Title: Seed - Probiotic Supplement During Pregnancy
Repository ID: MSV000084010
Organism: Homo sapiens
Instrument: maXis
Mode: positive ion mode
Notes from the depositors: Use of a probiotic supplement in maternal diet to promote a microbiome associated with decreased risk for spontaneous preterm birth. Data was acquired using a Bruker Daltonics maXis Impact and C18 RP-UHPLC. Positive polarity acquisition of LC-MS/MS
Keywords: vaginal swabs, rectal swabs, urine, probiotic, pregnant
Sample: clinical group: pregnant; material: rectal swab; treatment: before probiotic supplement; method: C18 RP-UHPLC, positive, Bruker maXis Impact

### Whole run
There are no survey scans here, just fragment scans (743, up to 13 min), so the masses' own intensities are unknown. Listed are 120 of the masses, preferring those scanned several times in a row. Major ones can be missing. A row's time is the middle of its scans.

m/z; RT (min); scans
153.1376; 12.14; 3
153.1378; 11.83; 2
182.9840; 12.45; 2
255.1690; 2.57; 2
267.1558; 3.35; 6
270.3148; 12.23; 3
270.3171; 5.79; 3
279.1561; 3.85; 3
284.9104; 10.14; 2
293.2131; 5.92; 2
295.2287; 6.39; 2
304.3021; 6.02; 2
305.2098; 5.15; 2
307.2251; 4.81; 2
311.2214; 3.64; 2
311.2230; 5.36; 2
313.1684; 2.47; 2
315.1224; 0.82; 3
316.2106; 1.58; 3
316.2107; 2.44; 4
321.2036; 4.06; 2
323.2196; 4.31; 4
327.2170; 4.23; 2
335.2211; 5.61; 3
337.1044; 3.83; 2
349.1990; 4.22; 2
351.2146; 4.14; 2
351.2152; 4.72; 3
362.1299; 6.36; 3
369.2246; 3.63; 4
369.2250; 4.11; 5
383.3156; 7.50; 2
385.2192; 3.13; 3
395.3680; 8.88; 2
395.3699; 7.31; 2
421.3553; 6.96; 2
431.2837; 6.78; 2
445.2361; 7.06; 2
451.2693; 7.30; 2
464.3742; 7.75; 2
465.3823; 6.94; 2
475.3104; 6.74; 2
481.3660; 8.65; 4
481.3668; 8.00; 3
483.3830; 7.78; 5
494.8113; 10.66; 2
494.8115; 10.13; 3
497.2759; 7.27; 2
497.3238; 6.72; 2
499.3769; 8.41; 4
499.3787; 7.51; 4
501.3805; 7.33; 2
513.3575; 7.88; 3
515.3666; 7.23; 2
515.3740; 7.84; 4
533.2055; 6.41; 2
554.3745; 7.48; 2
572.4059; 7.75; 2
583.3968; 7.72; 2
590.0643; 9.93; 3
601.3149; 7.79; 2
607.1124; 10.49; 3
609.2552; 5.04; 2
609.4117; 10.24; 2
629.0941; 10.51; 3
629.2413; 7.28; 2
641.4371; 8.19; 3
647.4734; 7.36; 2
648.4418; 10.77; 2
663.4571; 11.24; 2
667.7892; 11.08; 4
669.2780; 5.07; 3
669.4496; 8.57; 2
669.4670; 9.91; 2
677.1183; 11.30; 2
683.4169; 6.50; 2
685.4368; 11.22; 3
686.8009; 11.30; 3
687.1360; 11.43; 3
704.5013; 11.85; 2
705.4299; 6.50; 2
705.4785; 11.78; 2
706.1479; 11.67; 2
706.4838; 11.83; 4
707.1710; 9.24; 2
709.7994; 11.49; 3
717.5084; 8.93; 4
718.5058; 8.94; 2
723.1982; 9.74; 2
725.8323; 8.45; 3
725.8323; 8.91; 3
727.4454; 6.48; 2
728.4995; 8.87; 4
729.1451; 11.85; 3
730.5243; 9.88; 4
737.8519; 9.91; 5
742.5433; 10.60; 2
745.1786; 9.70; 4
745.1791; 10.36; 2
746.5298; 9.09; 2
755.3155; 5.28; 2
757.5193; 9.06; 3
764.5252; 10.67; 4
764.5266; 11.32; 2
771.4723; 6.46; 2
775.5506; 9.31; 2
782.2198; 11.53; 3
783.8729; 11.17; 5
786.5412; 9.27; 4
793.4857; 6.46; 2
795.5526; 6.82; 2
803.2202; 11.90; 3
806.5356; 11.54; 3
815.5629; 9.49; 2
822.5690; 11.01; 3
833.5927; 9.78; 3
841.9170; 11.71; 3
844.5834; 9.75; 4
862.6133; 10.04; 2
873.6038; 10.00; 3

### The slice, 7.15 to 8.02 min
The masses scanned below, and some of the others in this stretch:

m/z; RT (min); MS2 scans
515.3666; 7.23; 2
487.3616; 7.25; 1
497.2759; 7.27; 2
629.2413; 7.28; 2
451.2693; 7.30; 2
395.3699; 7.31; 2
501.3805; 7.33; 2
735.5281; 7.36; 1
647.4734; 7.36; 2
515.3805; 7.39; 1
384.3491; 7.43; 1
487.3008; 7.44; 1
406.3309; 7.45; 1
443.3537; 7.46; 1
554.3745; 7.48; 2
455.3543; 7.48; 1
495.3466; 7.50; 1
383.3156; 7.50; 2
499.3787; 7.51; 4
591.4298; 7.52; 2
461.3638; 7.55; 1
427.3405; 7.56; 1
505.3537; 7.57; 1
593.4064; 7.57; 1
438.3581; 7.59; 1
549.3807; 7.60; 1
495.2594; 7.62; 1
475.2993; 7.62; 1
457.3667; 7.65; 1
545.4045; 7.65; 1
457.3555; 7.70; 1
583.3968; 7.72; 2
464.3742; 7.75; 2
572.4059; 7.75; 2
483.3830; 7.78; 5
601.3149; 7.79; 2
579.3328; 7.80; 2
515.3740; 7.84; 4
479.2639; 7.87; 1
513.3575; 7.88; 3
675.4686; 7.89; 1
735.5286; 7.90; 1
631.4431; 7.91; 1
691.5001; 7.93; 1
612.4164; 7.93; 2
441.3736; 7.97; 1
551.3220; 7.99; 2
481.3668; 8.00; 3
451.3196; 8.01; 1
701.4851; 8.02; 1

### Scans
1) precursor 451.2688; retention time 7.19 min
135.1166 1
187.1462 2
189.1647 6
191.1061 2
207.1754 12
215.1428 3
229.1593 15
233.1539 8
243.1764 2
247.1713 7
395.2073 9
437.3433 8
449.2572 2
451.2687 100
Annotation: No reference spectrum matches. Formula: undetermined. Small ions: 135.1166 C10H15+.

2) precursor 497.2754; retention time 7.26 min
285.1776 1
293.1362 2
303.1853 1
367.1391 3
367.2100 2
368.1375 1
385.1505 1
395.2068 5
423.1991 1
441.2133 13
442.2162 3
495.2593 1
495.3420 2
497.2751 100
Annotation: Composition C24H42NaO9+; not identified further. This ion alone may not settle the call.

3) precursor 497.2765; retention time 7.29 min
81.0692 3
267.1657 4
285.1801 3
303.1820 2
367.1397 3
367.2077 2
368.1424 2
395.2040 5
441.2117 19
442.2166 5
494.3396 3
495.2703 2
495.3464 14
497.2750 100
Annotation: Ion C24H42NaO9+, likely [M+Na]+ of C24H42O9; structure open. This ion alone may not settle the call. Estimated probability 0.71.
Peaks:
  81.0692: C6H9+
  285.1801: C17H26NaO2+
  441.2117: C20H34NaO9+

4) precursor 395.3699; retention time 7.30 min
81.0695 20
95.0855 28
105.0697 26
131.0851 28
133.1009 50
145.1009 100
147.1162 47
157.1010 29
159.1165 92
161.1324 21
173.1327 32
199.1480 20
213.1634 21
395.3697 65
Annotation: Tentative composition C29H47+. Estimated probability 0.88. Likely class: Steroids and steroid derivatives.
Peaks:
  81.0695: C6H9+
  95.0855: C7H11+
  105.0697: C8H9+
  131.0851: C10H11+
  133.1009: C10H13+
  145.1009: C11H13+
  147.1162: C11H15+
  157.1010: C12H13+
  159.1165: C12H15+
  161.1324: C12H17+
  173.1327: C13H17+
  199.1480: C15H19+
  213.1634: C16H21+
Possible structures (probability):
  Ikshusterol, CCC(CCC(C)C1CCC2C3C(O)C=C4CC(O)CCC4(C)C3CCC12C)C(C)C as [M+H-2H2O]+ (0.19)
  Stigmast-4-ene-3,6-diol, CCC(CCC(C)C1CCC2C3CC(O)C4=CC(O)CCC4(C)C3CCC12C)C(C)C as [M+H-2H2O]+ (0.04)
  CCC(CCC(C)C1CCC2C3C=CC4=CC=CCC4(C)C3CCC12C)C(C)C as [M+H]+ (0.04)
  none of these (0.73)

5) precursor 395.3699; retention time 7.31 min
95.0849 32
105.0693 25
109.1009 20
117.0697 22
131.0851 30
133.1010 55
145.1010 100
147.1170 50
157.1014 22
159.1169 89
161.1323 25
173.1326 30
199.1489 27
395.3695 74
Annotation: Tentative composition C29H47+. Estimated probability 0.88. Likely class: Steroids and steroid derivatives.
Peaks:
  95.0849: C7H11+
  105.0693: C8H9+
  109.1009: C8H13+
  117.0697: C9H9+
  131.0851: C10H11+
  133.1010: C10H13+
  145.1010: C11H13+
  147.1170: C11H15+
  157.1014: C12H13+
  159.1169: C12H15+
  161.1323: C12H17+
  173.1326: C13H17+
  199.1489: C15H19+
Possible structures (probability):
  Ikshusterol, CCC(CCC(C)C1CCC2C3C(O)C=C4CC(O)CCC4(C)C3CCC12C)C(C)C as [M+H-2H2O]+ (0.19)
  Stigmast-4-ene-3,6-diol, CCC(CCC(C)C1CCC2C3CC(O)C4=CC(O)CCC4(C)C3CCC12C)C(C)C as [M+H-2H2O]+ (0.04)
  CCC(CCC(C)C1CCC2C3C=CC4=CC=CCC4(C)C3CCC12C)C(C)C as [M+H]+ (0.04)
  none of these (0.73)

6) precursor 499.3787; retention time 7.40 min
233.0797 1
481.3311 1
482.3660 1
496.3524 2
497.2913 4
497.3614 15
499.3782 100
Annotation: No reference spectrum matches. Candidate ion formulas, none certain: C32H51O4+ 0.15.

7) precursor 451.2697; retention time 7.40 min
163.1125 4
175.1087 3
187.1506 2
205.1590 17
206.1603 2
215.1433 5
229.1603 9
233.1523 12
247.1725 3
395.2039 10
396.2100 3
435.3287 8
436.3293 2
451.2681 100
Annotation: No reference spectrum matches. Formula: undetermined. Losses from the precursor: C4H8 to 395.2039.

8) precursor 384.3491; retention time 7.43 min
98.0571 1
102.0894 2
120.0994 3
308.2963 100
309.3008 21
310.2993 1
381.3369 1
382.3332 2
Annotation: Ion C23H46NO3+, likely [M+H]+ of C23H45NO3; structure open. Estimated probability 0.98. Likely class: Fatty Acyls.
Peaks:
  308.2963: C20H38NO+
Possible structures for C23H45NO3 [M+H]+ (probability):
  CCCCCCCCC=CCCCCCCCC(=O)NCCOCCOC (in silico) (0.14)
  none of these (0.86)

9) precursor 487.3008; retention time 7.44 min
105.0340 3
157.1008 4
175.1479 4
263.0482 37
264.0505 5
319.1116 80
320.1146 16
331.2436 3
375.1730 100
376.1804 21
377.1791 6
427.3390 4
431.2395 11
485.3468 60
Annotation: Tentatively CC(C)(C)c1cc2c(c(C(C)(C)C)c1)OP(=O)(O)Oc1c(cc(C(C)(C)C)cc1C(C)(C)C)C2 (C29H43O4P, [M+H]+).

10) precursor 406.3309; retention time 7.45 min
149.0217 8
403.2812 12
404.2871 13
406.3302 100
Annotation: Appears at about the same time as scan 8, and together they fit one molecule, C23H45NO3, as [M+H]+ there and [M+Na]+ here. The ion is then C23H45NNaO3+.

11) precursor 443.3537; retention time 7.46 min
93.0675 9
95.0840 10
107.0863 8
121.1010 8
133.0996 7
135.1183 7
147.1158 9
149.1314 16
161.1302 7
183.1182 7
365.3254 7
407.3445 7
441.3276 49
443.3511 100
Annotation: Tentative composition C29H47O3+. Estimated probability 0.75.
Peaks:
  93.0675: C7H9+
  95.0840: C7H11+
  107.0863: C8H11+
  121.1010: C9H13+
  133.0996: C10H13+
  147.1158: C11H15+
  149.1314: C11H17+
  161.1302: C12H17+
  443.3511: C29H47O3+ (precursor)
Possible structures for C29H46O3 [M+H]+ (probability):
  CC(=O)OCC(C)C(=O)CCC(C)C1CCC2C3CC=C4CCCCC4(C)C3CCC12C (0.08)
  CC(=O)OC1CCC2(C)C(=CCC3C2CCC2(C)C(C(C)CCC(=O)C(C)C)CCC32)C1 (0.07)
  CCOC(=O)C(C)=CCCC(C)C1CCC2C3CC=C4CC(O)CCC4(C)C3CCC12C (0.04)
  none of these (0.81)

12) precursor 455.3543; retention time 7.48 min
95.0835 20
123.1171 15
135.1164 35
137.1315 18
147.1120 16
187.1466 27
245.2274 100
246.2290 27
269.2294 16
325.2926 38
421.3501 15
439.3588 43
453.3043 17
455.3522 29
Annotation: Composition C30H47O3+; not identified further. Estimated probability 0.94.
Peaks:
  95.0835: C7H11+
  123.1171: C9H15+
  135.1164: C10H15+
  137.1315: C10H17+
  187.1466: C14H19+
  245.2274: C18H29+
  455.3522: C30H47O3+ (precursor)

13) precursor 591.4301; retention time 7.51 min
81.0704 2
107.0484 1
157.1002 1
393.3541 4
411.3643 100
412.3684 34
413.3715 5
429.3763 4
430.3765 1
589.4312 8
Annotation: Ion C35H59O7+, likely [M+H]+ of C35H58O7; structure open. A better scan would help confirm this. Estimated probability 0.88.
Peaks:
  411.3643: C29H47O+
Possible structures for C35H58O7 [M+H]+ (probability):
  CCC(CCC(C)C1CCC2C3C(=O)C=C4CC(OC5OC(CO)C(O)C(O)C5O)CCC4(C)C3CCC12C)C(C)C (0.43)
  none of these (0.57)

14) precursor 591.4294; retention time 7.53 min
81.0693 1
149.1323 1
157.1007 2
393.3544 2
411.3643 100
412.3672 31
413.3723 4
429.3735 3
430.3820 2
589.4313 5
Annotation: Ion C35H59O7+, likely [M+H]+ of C35H58O7; structure open. Estimated probability 0.95.
Peaks:
  411.3643: C29H47O+
Possible structures for C35H58O7 [M+H]+ (probability):
  CCC(CCC(C)C1CCC2C3C(=O)C=C4CC(OC5OC(CO)C(O)C(O)C5O)CCC4(C)C3CCC12C)C(C)C (0.47)
  none of these (0.53)

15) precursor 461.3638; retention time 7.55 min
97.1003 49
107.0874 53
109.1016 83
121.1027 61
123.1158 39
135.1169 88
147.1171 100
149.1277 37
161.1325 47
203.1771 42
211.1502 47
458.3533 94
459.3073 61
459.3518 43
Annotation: Composition C29H49O4+; not identified further. Estimated probability 0.95.
Peaks:
  97.1003: C7H13+
  109.1016: C8H13+
  123.1158: C9H15+
  135.1169: C10H15+
  147.1171: C11H15+
  161.1325: C12H17+
  203.1771: C15H23+
Possible structures for C29H48O4 [M+H]+ (probability):
  Lexacalcitol, C=C1C(=CC=C2CCCC3(C)C2CCC3C(C)OCCCC(O)(CC)CC)CC(O)CC1O (0.25)
  C=C1C(=CC=C2CCCC3(C)C2CCC3C(C)(O)CCCC(O)(CC)CC)CC(O)CC1O (0.04)
  C=C1C(=CC=C2CCCC3(C)C2CCC3C(C)C(O)CCC(O)(CC)CC)CC(O)CC1O (0.04)
  none of these (0.67)

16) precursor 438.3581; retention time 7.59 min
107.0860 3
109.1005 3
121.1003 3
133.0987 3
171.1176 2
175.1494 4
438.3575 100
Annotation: Tentative composition C26H48NO4+. Estimated probability 0.86.
Peaks:
  107.0860: C8H11+
  109.1005: C8H13+
  121.1003: C9H13+
  133.0987: C10H13+
  171.1176: C13H15+
  438.3575: C26H48NO4+ (precursor)

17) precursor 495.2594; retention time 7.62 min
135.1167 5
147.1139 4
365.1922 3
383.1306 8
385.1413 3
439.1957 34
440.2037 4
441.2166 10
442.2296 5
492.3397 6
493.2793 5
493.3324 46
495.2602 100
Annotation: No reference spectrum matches. Formula: undetermined. Losses from the precursor: C4H8 to 439.1957. Small ions: 135.1167 C10H15+.

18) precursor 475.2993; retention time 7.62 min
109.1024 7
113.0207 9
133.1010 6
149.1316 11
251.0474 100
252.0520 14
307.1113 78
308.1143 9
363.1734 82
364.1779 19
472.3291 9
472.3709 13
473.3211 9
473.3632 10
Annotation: Tentative composition C28H44O4P+.

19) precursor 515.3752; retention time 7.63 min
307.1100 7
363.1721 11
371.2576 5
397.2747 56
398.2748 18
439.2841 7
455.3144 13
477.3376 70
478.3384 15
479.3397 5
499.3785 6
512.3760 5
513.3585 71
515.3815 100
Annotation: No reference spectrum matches. Candidate ion formulas, none certain: C32H51O5+ 0.35.

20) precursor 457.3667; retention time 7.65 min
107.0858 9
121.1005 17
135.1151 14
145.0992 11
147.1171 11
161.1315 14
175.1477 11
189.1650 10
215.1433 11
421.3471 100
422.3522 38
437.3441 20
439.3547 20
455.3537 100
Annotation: Tentative composition C30H49O3+. A better scan would help confirm this. Estimated probability 0.77.
Peaks:
  107.0858: C8H11+
  121.1005: C9H13+
  135.1151: C10H15+
  145.0992: C11H13+
  147.1171: C11H15+
  161.1315: C12H17+
  175.1477: C13H19+
  215.1433: C15H19O+
  421.3471: C30H45O+
  439.3547: C30H47O2+

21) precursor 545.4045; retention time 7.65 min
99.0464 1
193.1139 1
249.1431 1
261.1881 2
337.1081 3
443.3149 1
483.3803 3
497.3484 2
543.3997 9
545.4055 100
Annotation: Composition C28H58NaO8+; not identified further. This ion alone may not settle the call.

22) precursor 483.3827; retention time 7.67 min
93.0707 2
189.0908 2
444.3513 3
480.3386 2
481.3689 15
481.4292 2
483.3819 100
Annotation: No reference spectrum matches. Candidate ion formulas, none certain: C32H51O3+ 0.26. Small ions: 93.0707 C7H9+.

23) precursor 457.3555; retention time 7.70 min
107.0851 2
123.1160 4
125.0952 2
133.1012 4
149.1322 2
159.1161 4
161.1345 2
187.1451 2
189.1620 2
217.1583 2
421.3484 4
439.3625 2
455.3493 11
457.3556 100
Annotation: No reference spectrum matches. Formula: undetermined. Small ions: 149.1322 C11H17+.

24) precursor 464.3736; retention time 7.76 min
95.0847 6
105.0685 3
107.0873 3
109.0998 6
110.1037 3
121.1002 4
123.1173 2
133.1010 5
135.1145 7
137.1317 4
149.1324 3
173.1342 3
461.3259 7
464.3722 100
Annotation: Tentative composition C28H50NO4+. Estimated probability 0.58.
Peaks:
  95.0847: C7H11+
  105.0685: C8H9+
  109.0998: C8H13+
  121.1002: C9H13+
  123.1173: C9H15+
  133.1010: C10H13+
  135.1145: C10H15+
  137.1317: C10H17+
  149.1324: C11H17+
  464.3722: C28H50NO4+ (precursor)

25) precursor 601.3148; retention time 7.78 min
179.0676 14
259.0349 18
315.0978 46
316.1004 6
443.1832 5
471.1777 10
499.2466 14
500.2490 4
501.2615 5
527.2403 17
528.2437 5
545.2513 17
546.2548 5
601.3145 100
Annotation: Ion C28H51NaO10P+, likely [M+Na]+ of C28H51O10P; structure open. A better scan would help confirm this. Estimated probability 0.77.
Peaks:
  471.1777: C20H33NaO9P+
  527.2403: C24H41NaO9P+
  545.2513: C24H43NaO10P+
  601.3145: C28H51NaO10P+ (precursor)

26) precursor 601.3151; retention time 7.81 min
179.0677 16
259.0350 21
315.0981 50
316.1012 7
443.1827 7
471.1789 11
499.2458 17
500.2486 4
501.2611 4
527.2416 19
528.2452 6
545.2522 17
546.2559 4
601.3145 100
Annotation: Ion C28H51NaO10P+, likely [M+Na]+ of C28H51O10P; structure open. A better scan would help confirm this. Estimated probability 0.75.

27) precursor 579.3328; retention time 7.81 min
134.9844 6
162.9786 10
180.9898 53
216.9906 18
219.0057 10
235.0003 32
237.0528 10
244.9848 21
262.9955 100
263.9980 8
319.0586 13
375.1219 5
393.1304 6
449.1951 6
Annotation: Appears at about the same time as scan 25, and together they fit one molecule, C28H51O10P, as [M+Na]+ there and [M+H]+ here. So this ion is probably C28H52O10P+.

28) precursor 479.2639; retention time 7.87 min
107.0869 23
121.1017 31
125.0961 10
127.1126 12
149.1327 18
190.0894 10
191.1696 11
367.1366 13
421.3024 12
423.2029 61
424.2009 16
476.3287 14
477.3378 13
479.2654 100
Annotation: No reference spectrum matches. Formula: undetermined. Small ions: 149.1327 C11H17+, 127.1126 C8H15O+, 121.1017 C9H13+.

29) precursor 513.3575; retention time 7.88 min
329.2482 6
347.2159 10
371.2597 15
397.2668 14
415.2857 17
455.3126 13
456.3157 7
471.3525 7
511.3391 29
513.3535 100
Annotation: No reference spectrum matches. Candidate ion formulas, none certain: C32H49O5+ 0.63. Under C32H49O5+: assigned ions: 455.3126 C29H43O4+, 415.2857 C26H39O4+, 397.2668 C26H37O3+, 371.2597 C24H35O3+, 347.2159 C21H31O4+, 329.2482 C22H33O2+.

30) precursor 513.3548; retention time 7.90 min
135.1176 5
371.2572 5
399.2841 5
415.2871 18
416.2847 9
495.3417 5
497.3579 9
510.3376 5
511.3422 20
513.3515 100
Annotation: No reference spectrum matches. Formula: undetermined. Losses from the precursor: H2O to 495.3417. Small ions: 135.1176 C10H15+.

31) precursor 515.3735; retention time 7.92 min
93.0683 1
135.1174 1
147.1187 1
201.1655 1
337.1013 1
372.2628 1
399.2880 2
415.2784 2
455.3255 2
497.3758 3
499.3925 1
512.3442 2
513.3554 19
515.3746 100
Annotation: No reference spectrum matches. Formula: undetermined. Small ions: 135.1174 C10H15+.

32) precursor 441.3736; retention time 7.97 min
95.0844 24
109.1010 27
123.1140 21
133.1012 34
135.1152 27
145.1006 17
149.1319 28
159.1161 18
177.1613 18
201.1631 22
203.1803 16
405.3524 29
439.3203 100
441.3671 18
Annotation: Composition C30H49O2+; not identified further. A better scan would help confirm this. Estimated probability 0.97.
Peaks:
  95.0844: C7H11+
  109.1010: C8H13+
  133.1012: C10H13+
  135.1152: C10H15+
  145.1006: C11H13+
  149.1319: C11H17+
  159.1161: C12H15+
  177.1613: C13H21+
  201.1631: C15H21+
  203.1803: C15H23+
  405.3524: C30H45+
  441.3671: C30H49O2+ (precursor)

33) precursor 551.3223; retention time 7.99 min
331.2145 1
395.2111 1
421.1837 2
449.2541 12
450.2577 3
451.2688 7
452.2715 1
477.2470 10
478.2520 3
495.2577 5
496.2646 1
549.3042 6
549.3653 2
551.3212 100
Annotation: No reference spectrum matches. Candidate ion formulas, none certain: C30H47O9+ 0.31. Losses from the precursor: C4H8 to 495.2577.

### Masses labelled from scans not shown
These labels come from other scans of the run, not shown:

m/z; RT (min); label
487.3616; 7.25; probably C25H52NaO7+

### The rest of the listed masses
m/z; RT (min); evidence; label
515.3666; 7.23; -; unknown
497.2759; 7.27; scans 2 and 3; probably C24H42O9 [M+Na]+
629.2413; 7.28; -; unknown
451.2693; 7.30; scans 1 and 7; unknown
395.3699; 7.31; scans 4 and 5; tentatively C29H47+
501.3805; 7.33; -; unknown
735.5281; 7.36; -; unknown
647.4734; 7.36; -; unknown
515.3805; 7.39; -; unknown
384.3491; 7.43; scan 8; probably C23H45NO3 [M+H]+
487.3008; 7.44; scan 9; tentatively CC(C)(C)c1cc2c(c(C(C)(C)C)c1)OP(=O)(O)Oc1c(cc(C(C)(C)C)cc1C(C)(C)C)C2, C29H43O4P [M+H]+, usually a lab contaminant
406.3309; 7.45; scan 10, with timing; probably [M+Na]+ of the molecule that gives 384.3491 (C23H45NO3)
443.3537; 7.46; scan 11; tentatively C29H47O3+
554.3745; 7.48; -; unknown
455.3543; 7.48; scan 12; C30H47O3+
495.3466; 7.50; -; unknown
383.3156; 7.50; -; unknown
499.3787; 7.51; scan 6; unknown
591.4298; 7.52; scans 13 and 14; probably C35H58O7 [M+H]+
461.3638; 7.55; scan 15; C29H49O4+
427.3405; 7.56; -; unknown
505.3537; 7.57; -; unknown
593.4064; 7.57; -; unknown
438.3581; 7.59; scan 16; tentatively C26H48NO4+
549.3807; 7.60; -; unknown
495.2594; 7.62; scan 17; unknown
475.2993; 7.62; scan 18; tentatively C28H44O4P+
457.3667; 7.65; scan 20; tentatively C30H49O3+
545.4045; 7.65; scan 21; probably C28H58NaO8+
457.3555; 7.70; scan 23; unknown
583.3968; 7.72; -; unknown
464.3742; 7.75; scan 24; tentatively C28H50NO4+
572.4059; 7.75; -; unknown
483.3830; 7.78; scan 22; unknown
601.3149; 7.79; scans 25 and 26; probably C28H51O10P [M+Na]+
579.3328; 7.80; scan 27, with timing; probably [M+H]+ of the molecule that gives 601.3149 (C28H51O10P)
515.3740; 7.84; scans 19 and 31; unknown
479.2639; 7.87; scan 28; unknown
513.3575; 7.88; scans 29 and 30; unknown
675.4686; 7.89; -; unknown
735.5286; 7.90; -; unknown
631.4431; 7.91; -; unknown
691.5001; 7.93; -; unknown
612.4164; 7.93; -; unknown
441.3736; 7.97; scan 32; probably C30H49O2+
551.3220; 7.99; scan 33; unknown
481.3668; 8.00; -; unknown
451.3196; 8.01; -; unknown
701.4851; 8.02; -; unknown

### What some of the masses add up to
- At 7.43 min, 2 masses probably come from one molecule, C23H45NO3: 384.3491 [M+H]+ and 406.3309 [M+Na]+.
- At 7.79 min, 2 masses probably come from one molecule, C28H51O10P: 601.3149 [M+Na]+ and 579.3328 [M+H]+.